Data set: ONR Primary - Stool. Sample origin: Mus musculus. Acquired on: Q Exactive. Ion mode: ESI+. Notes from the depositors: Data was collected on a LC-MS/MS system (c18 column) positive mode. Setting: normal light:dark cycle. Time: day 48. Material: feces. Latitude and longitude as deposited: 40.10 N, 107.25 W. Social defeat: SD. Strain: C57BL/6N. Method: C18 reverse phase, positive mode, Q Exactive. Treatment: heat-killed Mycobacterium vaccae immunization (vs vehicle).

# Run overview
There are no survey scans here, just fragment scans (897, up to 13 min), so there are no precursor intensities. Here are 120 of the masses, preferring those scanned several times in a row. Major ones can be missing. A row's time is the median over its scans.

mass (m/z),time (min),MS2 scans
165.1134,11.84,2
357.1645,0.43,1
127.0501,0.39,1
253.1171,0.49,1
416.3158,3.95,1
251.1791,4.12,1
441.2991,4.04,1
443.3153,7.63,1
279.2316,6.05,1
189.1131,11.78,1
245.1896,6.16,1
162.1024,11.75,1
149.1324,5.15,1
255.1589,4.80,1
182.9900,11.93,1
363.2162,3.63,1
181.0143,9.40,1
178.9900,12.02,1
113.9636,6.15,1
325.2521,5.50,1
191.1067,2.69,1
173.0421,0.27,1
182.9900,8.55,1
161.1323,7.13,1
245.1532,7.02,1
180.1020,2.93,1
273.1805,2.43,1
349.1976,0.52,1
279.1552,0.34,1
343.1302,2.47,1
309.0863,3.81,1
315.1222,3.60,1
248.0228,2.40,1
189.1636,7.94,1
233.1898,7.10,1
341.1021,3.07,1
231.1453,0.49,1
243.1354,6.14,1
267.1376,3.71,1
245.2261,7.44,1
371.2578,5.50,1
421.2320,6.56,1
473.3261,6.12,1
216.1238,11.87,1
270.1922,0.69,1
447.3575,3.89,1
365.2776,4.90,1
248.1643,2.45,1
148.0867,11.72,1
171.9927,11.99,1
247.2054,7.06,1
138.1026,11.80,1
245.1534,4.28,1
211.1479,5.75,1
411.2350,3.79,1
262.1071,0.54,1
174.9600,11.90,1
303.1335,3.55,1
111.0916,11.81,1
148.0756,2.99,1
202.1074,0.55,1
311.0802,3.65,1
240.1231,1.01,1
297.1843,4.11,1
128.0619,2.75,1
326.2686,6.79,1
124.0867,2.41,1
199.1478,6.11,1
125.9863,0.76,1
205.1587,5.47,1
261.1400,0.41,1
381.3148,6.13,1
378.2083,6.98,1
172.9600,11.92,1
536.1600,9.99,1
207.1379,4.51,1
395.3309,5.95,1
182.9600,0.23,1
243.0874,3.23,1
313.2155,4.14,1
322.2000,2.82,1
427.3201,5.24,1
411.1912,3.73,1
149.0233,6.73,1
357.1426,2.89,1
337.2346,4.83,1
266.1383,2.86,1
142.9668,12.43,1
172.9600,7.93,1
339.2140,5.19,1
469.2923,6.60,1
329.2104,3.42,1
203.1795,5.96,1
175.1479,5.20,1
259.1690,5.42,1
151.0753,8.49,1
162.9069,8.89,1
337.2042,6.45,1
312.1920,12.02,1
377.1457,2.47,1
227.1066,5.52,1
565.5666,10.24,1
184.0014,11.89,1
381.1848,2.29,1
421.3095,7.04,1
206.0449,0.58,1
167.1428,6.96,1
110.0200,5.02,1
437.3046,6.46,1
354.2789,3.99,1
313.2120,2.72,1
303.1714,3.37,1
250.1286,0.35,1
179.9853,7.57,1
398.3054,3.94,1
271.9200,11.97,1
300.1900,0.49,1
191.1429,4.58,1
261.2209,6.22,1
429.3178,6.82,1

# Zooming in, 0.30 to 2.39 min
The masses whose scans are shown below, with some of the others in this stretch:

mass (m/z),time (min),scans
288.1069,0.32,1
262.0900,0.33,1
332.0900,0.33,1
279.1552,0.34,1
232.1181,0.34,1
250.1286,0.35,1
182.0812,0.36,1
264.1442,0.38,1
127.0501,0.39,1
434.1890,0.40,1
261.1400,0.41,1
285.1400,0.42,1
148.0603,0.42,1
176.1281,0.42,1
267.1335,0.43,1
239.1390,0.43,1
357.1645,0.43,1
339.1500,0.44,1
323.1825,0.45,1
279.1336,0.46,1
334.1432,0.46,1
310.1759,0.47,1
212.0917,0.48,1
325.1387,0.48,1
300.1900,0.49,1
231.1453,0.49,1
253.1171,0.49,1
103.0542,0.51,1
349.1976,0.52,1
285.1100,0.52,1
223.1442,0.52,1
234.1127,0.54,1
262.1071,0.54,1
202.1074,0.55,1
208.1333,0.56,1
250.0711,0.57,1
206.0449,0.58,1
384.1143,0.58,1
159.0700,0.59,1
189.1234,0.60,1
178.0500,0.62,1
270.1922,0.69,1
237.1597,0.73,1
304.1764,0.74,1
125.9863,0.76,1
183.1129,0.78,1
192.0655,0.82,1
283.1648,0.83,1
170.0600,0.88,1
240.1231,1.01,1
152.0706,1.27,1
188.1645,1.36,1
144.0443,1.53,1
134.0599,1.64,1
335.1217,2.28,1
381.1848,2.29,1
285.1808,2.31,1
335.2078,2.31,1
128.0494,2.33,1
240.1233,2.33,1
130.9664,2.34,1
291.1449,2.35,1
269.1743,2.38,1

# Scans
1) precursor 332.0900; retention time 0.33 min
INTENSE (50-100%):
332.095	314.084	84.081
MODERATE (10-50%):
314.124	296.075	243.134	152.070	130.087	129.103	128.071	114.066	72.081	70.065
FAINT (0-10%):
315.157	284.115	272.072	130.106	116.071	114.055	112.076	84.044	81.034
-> By mass alone: 152.070 C8H10NO2+, 130.087 C6H12NO2+, 129.103 C6H13N2O+, 128.071 C6H10NO2+, 116.071 C5H10NO2+, 114.066 C4H8N3O+, 114.055 C5H8NO2+, 112.076 C6H10NO+, 84.081 C5H10N+, 84.044 C4H6NO+, 81.034 C5H5O+, 72.081 C4H10N+, 70.065 C4H8N+. Possible markers: 84.081 (lysine or pipecolate immonium), 70.065 (proline immonium).

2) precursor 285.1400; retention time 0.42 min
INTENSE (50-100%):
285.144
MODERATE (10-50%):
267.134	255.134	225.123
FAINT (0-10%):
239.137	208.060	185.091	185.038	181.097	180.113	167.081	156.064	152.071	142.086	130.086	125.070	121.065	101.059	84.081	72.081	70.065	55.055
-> By mass alone: 130.086 C6H12NO2+, 101.059 C5H9O2+, 84.081 C5H10N+, 72.081 C4H10N+, 70.065 C4H8N+, 55.055 C4H7+. Possible markers: 84.081 (lysine or pipecolate immonium), 70.065 (proline immonium).

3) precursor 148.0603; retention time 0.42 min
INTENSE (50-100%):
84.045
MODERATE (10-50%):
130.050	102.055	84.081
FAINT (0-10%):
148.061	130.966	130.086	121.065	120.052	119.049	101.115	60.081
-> Likely glutamic acid, NC(CCC(=O)O)C(=O)O (C5H9NO4, [M+H]+). Confidence 0.90. Likely class: Carboxylic acids and derivatives.
Peaks: 148.061: precursor; 130.050: C5H8NO3+ loss of H2O; 102.055: C4H8NO2+ loss of CH2O2; 84.045: C4H6NO+ loss of CH2O2 + H2O; 60.081: C3H10N+ loss of C2O4
Ranked candidates for C5H9NO4 [M+H]+: glutamic acid, NC(CCC(=O)O)C(=O)O (0.90); none of these (0.10)

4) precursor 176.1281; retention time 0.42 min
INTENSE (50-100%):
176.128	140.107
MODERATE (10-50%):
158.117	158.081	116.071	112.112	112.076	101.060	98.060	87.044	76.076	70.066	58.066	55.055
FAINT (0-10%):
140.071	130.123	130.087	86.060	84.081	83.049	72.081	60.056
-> Tentatively 5-(2-hydroxypropylamino)pentanoic acid, CC(O)CNCCCCC(=O)O (C8H17NO3, [M+H]+). Confidence 0.61.
Peaks: 176.128: precursor; 158.117: C8H16NO2+ loss of H2O; 140.107: C8H14NO+ loss of 2 H2O; 130.123: C7H16NO+ loss of CH2O2; 130.087: C6H12NO2+ loss of C2H6O; 116.071: C5H10NO2+ loss of C3H8O; 112.112: C7H14N+ loss of CH2O2 + H2O; 112.076: C6H10NO+; 101.060: C5H9O2+ loss of C3H9NO; 98.060: C5H8NO+; 87.044: C4H7O2+ loss of C4H11NO; 86.060: C4H8NO+ loss of C4H10O2; 84.081: C5H10N+ loss of C3H8O3; 83.049: C5H7O+; 76.076: C3H10NO+; 72.081: C4H10N+; 70.066: C4H8N+; 58.066: C3H8N+; 55.055: C4H7+
Ranked candidates for C8H17NO3 [M+H]+: 5-(2-hydroxypropylamino)pentanoic acid, CC(O)CNCCCCC(=O)O (0.61); 5-(3-hydroxypropylamino)pentanoic acid, O=C(O)CCCCNCCCO (0.09); none of these (0.30)

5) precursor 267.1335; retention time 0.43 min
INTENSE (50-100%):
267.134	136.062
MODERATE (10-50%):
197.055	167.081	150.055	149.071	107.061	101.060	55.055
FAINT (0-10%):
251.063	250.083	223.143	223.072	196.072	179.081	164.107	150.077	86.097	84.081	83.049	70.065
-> Ion formula probably C13H19N2O4+. A better scan would help confirm this. Confidence 0.79.
Peaks: 267.134: precursor; 197.055: C8H9N2O4+ loss of C5H10; 167.081: C8H11N2O2+; 150.055: C8H8NO2+; 149.071: C8H9N2O+; 107.061: C6H7N2+; 101.060: C5H9O2+; 84.081: C5H10N+; 70.065: C4H8N+; 55.055: C4H7+

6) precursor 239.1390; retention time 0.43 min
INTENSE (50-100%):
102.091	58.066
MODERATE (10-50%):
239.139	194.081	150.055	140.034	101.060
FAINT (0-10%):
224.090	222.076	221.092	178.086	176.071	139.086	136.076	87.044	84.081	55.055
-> Ion C12H19N2O3+, likely [M+H]+ of C12H18N2O3; structure open. A better scan would help confirm this. Confidence 0.84.
Peaks: 239.139: precursor; 194.081: C10H12NO3+ loss of C2H7N; 150.055: C8H8NO2+ loss of C4H11NO; 140.034: C6H6NO3+ loss of C6H13N; 139.086: C7H11N2O+; 136.076: C8H10NO+; 102.091: C5H12NO+; 101.060: C5H9O2+; 84.081: C5H10N+; 58.066: C3H8N+; 55.055: C4H7+

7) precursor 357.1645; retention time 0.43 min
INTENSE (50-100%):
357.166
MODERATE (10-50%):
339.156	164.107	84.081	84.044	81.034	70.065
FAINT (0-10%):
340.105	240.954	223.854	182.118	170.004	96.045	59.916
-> Formula candidates: C16H25N2O7+ 0.76. The first would be C16H24N2O7 as [M+H]+. If C16H25N2O7+: assigned ions: 339.156 C16H23N2O6+, 182.118 C10H16NO2+, 164.107 C10H14NO+, 96.045 C5H6NO+, 84.081 C5H10N+, 84.044 C4H6NO+, 81.034 C5H5O+, 70.065 C4H8N+.

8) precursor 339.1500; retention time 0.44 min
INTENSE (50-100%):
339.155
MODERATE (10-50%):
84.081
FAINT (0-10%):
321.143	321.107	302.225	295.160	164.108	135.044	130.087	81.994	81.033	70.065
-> Losses from the precursor: CO2 to 295.160. By mass alone: 164.108 C10H14NO+, 130.087 C6H12NO2+, 84.081 C5H10N+, 70.065 C4H8N+. Possible markers: 84.081 (lysine or pipecolate immonium), 70.065 (proline immonium).

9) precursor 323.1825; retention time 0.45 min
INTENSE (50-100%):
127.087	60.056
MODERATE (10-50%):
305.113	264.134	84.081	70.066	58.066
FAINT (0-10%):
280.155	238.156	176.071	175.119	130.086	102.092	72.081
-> Ion formula probably C14H23N6O3+. Confidence 0.58.
Peaks: 264.134: C13H18N3O3+ loss of CH5N3; 175.119: C6H15N4O2+; 127.087: C6H11N2O+; 84.081: C5H10N+; 72.081: C4H10N+; 70.066: C4H8N+; 58.066: C3H8N+

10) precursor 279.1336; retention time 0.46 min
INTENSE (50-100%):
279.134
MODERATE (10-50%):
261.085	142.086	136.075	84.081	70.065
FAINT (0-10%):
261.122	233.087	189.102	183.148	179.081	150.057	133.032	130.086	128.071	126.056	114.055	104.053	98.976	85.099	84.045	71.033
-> Ion C14H19N2O4+, likely [M+H]+ of C14H18N2O4; structure open. A better scan would help confirm this. Confidence 0.72.
Peaks: 279.134: precursor; 189.102: C11H13N2O+ loss of C3H6O3; 179.081: C9H11N2O2+; 142.086: C7H12NO2+; 136.075: C8H10NO+; 130.086: C6H12NO2+; 128.071: C6H10NO2+; 126.056: C6H8NO2+; 114.055: C5H8NO2+; 84.081: C5H10N+; 84.045: C4H6NO+; 70.065: C4H8N+
Ranked candidates for C14H18N2O4 [M+H]+: tyrosyl-proline, NC(Cc1ccc(O)cc1)C(=O)N1CCCC1C(=O)O (0.11); none of these (0.89)

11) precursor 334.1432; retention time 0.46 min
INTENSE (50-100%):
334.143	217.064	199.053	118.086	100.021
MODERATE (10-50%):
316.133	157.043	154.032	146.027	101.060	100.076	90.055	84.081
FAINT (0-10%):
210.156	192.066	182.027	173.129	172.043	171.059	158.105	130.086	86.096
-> Losses from the precursor: H2O to 316.133. By mass alone: 118.086 C5H12NO2+, 101.060 C5H9O2+, 100.076 C5H10NO+, 90.055 C3H8NO2+, 86.096 C5H12N+, 84.081 C5H10N+. Formula candidates: C13H24N3O5S+ 0.18.

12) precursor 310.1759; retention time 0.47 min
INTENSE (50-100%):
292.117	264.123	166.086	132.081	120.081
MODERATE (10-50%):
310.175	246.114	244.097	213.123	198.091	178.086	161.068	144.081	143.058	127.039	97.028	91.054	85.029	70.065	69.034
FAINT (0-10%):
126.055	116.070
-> [M+H]+ of C15H23N3O4; a weak lead is Pro-Pro-Pro, O=C(O)C1CCCN1C(=O)C1CCCN1C(=O)C1CCCN1 or something close to it. Confidence 0.63.
Peaks: 310.175: precursor; 264.123: C14H18NO4+ loss of CH6N2; 213.123: C10H17N2O3+ loss of C5H7NO; 198.091: C13H12NO+; 178.086: C10H12NO2+; 166.086: C9H12NO2+; 144.081: C10H10N+; 132.081: C9H10N+; 127.039: C6H7O3+; 126.055: C6H8NO2+; 120.081: C8H10N+; 116.070: C5H10NO2+; 97.028: C5H5O2+; 91.054: C7H7+; 85.029: C4H5O2+; 70.065: C4H8N+; 69.034: C4H5O+

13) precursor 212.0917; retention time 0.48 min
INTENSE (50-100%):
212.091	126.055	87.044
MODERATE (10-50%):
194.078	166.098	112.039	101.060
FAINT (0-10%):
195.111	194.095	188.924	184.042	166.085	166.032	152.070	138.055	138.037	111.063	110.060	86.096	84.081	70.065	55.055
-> Ion C10H14NO4+, likely [M+H]+ of C10H13NO4; structure open. Confidence 0.85.
Peaks: 212.091: precursor; 152.070: C8H10NO2+ loss of C2H4O2; 138.055: C7H8NO2+ loss of C3H6O2; 126.055: C6H8NO2+ loss of C4H6O2; 112.039: C5H6NO2+; 101.060: C5H9O2+; 87.044: C4H7O2+; 84.081: C5H10N+; 70.065: C4H8N+; 55.055: C4H7+

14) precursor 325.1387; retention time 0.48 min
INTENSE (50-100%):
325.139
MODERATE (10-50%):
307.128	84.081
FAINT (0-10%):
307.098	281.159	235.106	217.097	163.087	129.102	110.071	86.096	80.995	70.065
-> Ion formula probably C15H21N2O6+. A better scan would help confirm this. Confidence 0.78.
Peaks: 325.139: precursor; 307.128: C15H19N2O5+ loss of H2O; 217.097: C12H13N2O2+; 163.087: C9H11N2O+; 129.102: C6H13N2O+; 86.096: C5H12N+; 84.081: C5H10N+; 70.065: C4H8N+

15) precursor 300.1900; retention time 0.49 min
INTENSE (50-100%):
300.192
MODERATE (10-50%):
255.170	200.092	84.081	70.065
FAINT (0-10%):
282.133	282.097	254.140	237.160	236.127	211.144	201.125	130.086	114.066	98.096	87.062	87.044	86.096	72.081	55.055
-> Ion formula probably C14H26N3O4+. A better scan would help confirm this. Confidence 0.66.
Peaks: 300.192: precursor; 255.170: C13H23N2O3+ loss of CH3NO; 237.160: C13H21N2O2+ loss of CH5NO2; 211.144: C11H19N2O2+ loss of C3H7NO2; 200.092: C9H14NO4+; 130.086: C6H12NO2+; 114.066: C4H8N3O+; 98.096: C6H12N+; 87.044: C4H7O2+; 86.096: C5H12N+; 84.081: C5H10N+; 72.081: C4H10N+; 70.065: C4H8N+; 55.055: C4H7+

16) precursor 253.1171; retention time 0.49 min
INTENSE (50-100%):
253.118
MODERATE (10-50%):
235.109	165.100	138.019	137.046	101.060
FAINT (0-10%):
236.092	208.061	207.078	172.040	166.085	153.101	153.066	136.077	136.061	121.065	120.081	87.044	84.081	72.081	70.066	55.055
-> Ion formula probably C12H17N2O4+. This ion alone may not settle the call. Confidence 0.79.
Peaks: 253.118: precursor; 236.092: C12H14NO4+ loss of NH3; 208.061: C10H10NO4+ loss of C2H7N; 172.040: C10H6NO2+; 153.101: C8H13N2O+; 153.066: C7H9N2O2+; 138.019: C6H4NO3+; 136.077: C8H10NO+; 136.061: C4H10NO4+; 121.065: C8H9O+; 120.081: C8H10N+; 101.060: C5H9O2+; 87.044: C4H7O2+; 84.081: C5H10N+; 72.081: C4H10N+; 70.066: C4H8N+; 55.055: C4H7+

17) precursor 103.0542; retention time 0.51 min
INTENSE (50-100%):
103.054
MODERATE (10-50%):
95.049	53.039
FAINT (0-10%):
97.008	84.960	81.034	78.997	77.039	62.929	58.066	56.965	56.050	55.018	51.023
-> Ion formula C8H7+; adduct and structure open. A better scan would help confirm this.

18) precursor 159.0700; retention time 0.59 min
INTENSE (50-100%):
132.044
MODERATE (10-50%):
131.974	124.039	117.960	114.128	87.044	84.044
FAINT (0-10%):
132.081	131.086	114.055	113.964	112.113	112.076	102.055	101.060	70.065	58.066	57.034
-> By mass alone: 112.076 C6H10NO+, 84.044 C4H6NO+, 70.065 C4H8N+, 58.066 C3H8N+.

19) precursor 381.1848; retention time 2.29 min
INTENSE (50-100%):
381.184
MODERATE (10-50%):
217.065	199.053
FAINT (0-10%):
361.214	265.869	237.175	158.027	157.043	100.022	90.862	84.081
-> By mass alone: 84.081 C5H10N+. Possible markers: 84.081 (lysine or pipecolate immonium). Formula candidates: C19H29N2O4S+ 0.13.

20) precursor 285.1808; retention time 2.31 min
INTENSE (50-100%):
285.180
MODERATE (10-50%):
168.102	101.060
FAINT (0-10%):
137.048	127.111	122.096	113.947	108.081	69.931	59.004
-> Ion formula C14H25N2O4+; adduct and structure open. Confidence 0.94. Likely class: Carboxylic acids and derivatives. A better scan would help confirm this.
Peaks: 285.180: precursor; 168.102: C9H14NO2+; 127.111: C8H15O+; 122.096: C8H12N+; 108.081: C7H10N+; 101.060: C5H9O2+

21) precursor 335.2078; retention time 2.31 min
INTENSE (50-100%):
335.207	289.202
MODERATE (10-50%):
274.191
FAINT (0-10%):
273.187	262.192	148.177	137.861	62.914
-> Losses from the precursor: CH2O2 to 289.202. Formula candidates: C17H27N4O3+ 0.77. The first would be C17H26N4O3 as [M+H]+. If C17H27N4O3+: assigned ions: 289.202 C16H25N4O+, 274.191 C16H24N3O+, 262.192 C15H24N3O+.

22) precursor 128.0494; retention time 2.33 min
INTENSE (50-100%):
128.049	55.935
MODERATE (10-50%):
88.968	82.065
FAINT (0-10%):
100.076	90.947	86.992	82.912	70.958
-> Ion formula C9H6N+; adduct and structure open. This ion alone may not settle the call. Much of the strong signal is not assigned to this ion.

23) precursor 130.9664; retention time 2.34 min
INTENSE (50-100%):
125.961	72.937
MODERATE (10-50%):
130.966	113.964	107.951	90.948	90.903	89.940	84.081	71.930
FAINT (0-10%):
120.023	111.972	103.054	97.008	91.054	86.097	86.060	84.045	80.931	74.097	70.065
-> Likely inorganic or metal-containing ion. Confidence 0.80.

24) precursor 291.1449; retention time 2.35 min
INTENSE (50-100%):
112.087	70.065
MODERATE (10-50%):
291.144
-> Ion formula probably C14H19N4O3+. A better scan would help confirm this. Confidence 0.70.
Peaks: 291.144: precursor; 112.087: C5H10N3+; 70.065: C4H8N+

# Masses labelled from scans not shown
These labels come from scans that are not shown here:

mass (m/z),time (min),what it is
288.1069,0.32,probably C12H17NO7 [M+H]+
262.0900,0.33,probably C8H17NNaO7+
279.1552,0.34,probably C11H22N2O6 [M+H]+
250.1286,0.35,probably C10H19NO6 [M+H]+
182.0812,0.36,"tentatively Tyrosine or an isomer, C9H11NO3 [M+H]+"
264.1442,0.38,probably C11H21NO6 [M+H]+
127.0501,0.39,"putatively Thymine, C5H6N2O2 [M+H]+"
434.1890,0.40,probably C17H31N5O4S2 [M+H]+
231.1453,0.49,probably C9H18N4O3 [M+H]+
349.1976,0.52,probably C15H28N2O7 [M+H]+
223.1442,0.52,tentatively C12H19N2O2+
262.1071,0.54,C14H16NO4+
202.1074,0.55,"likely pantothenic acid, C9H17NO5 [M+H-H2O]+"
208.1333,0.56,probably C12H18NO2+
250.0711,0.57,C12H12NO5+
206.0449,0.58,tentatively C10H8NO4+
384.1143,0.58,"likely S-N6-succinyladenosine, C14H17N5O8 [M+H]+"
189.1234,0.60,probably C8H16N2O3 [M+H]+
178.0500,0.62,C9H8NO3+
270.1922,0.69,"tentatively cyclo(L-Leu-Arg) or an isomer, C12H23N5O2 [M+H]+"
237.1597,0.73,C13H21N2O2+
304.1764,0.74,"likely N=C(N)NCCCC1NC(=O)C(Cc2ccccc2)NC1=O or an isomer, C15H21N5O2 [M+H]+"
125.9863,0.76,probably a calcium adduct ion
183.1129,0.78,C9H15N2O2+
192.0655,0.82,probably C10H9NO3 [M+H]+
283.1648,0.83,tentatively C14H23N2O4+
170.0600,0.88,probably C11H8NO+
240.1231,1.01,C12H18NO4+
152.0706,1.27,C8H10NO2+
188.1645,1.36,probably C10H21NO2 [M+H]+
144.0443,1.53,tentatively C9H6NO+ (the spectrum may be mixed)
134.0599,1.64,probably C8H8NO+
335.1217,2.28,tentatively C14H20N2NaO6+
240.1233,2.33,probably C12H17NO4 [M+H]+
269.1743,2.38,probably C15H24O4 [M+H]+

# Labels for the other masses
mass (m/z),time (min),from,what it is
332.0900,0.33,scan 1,unlabelled
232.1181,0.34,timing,probably [M+H-H2O]+ of the molecule that gives 250.1286 (C10H19NO6)
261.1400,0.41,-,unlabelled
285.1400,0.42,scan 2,unlabelled
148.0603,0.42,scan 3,"likely glutamic acid, C5H9NO4 [M+H]+"
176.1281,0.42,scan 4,"tentatively 5-(2-hydroxypropylamino)pentanoic acid, C8H17NO3 [M+H]+"
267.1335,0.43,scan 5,tentatively C13H19N2O4+
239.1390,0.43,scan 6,probably C12H18N2O3 [M+H]+
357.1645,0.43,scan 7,unlabelled
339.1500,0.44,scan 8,unlabelled
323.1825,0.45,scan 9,tentatively C14H23N6O3+
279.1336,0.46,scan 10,probably C14H18N2O4 [M+H]+
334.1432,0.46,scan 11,unlabelled
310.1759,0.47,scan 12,"tentatively Pro-Pro-Pro or an isomer, C15H23N3O4 [M+H]+"
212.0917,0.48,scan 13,probably C10H13NO4 [M+H]+
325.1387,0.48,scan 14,tentatively C15H21N2O6+
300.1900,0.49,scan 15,tentatively C14H26N3O4+
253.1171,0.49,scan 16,tentatively C12H17N2O4+
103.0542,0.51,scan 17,probably C8H7+
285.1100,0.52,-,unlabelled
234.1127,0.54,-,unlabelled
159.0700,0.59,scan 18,unlabelled
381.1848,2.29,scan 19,unlabelled
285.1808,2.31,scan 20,probably C14H25N2O4+
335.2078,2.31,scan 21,unlabelled
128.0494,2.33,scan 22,probably C9H6N+ (the spectrum may be mixed)
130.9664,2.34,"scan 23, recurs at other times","probably an inorganic or metal-containing ion (perhaps background, or a peak's tail)"
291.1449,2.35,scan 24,tentatively C14H19N4O3+

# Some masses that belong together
- At 0.35 min, 2 masses probably come from one molecule, C10H19NO6: 250.1286 [M+H]+ and 232.1181 [M+H-H2O]+.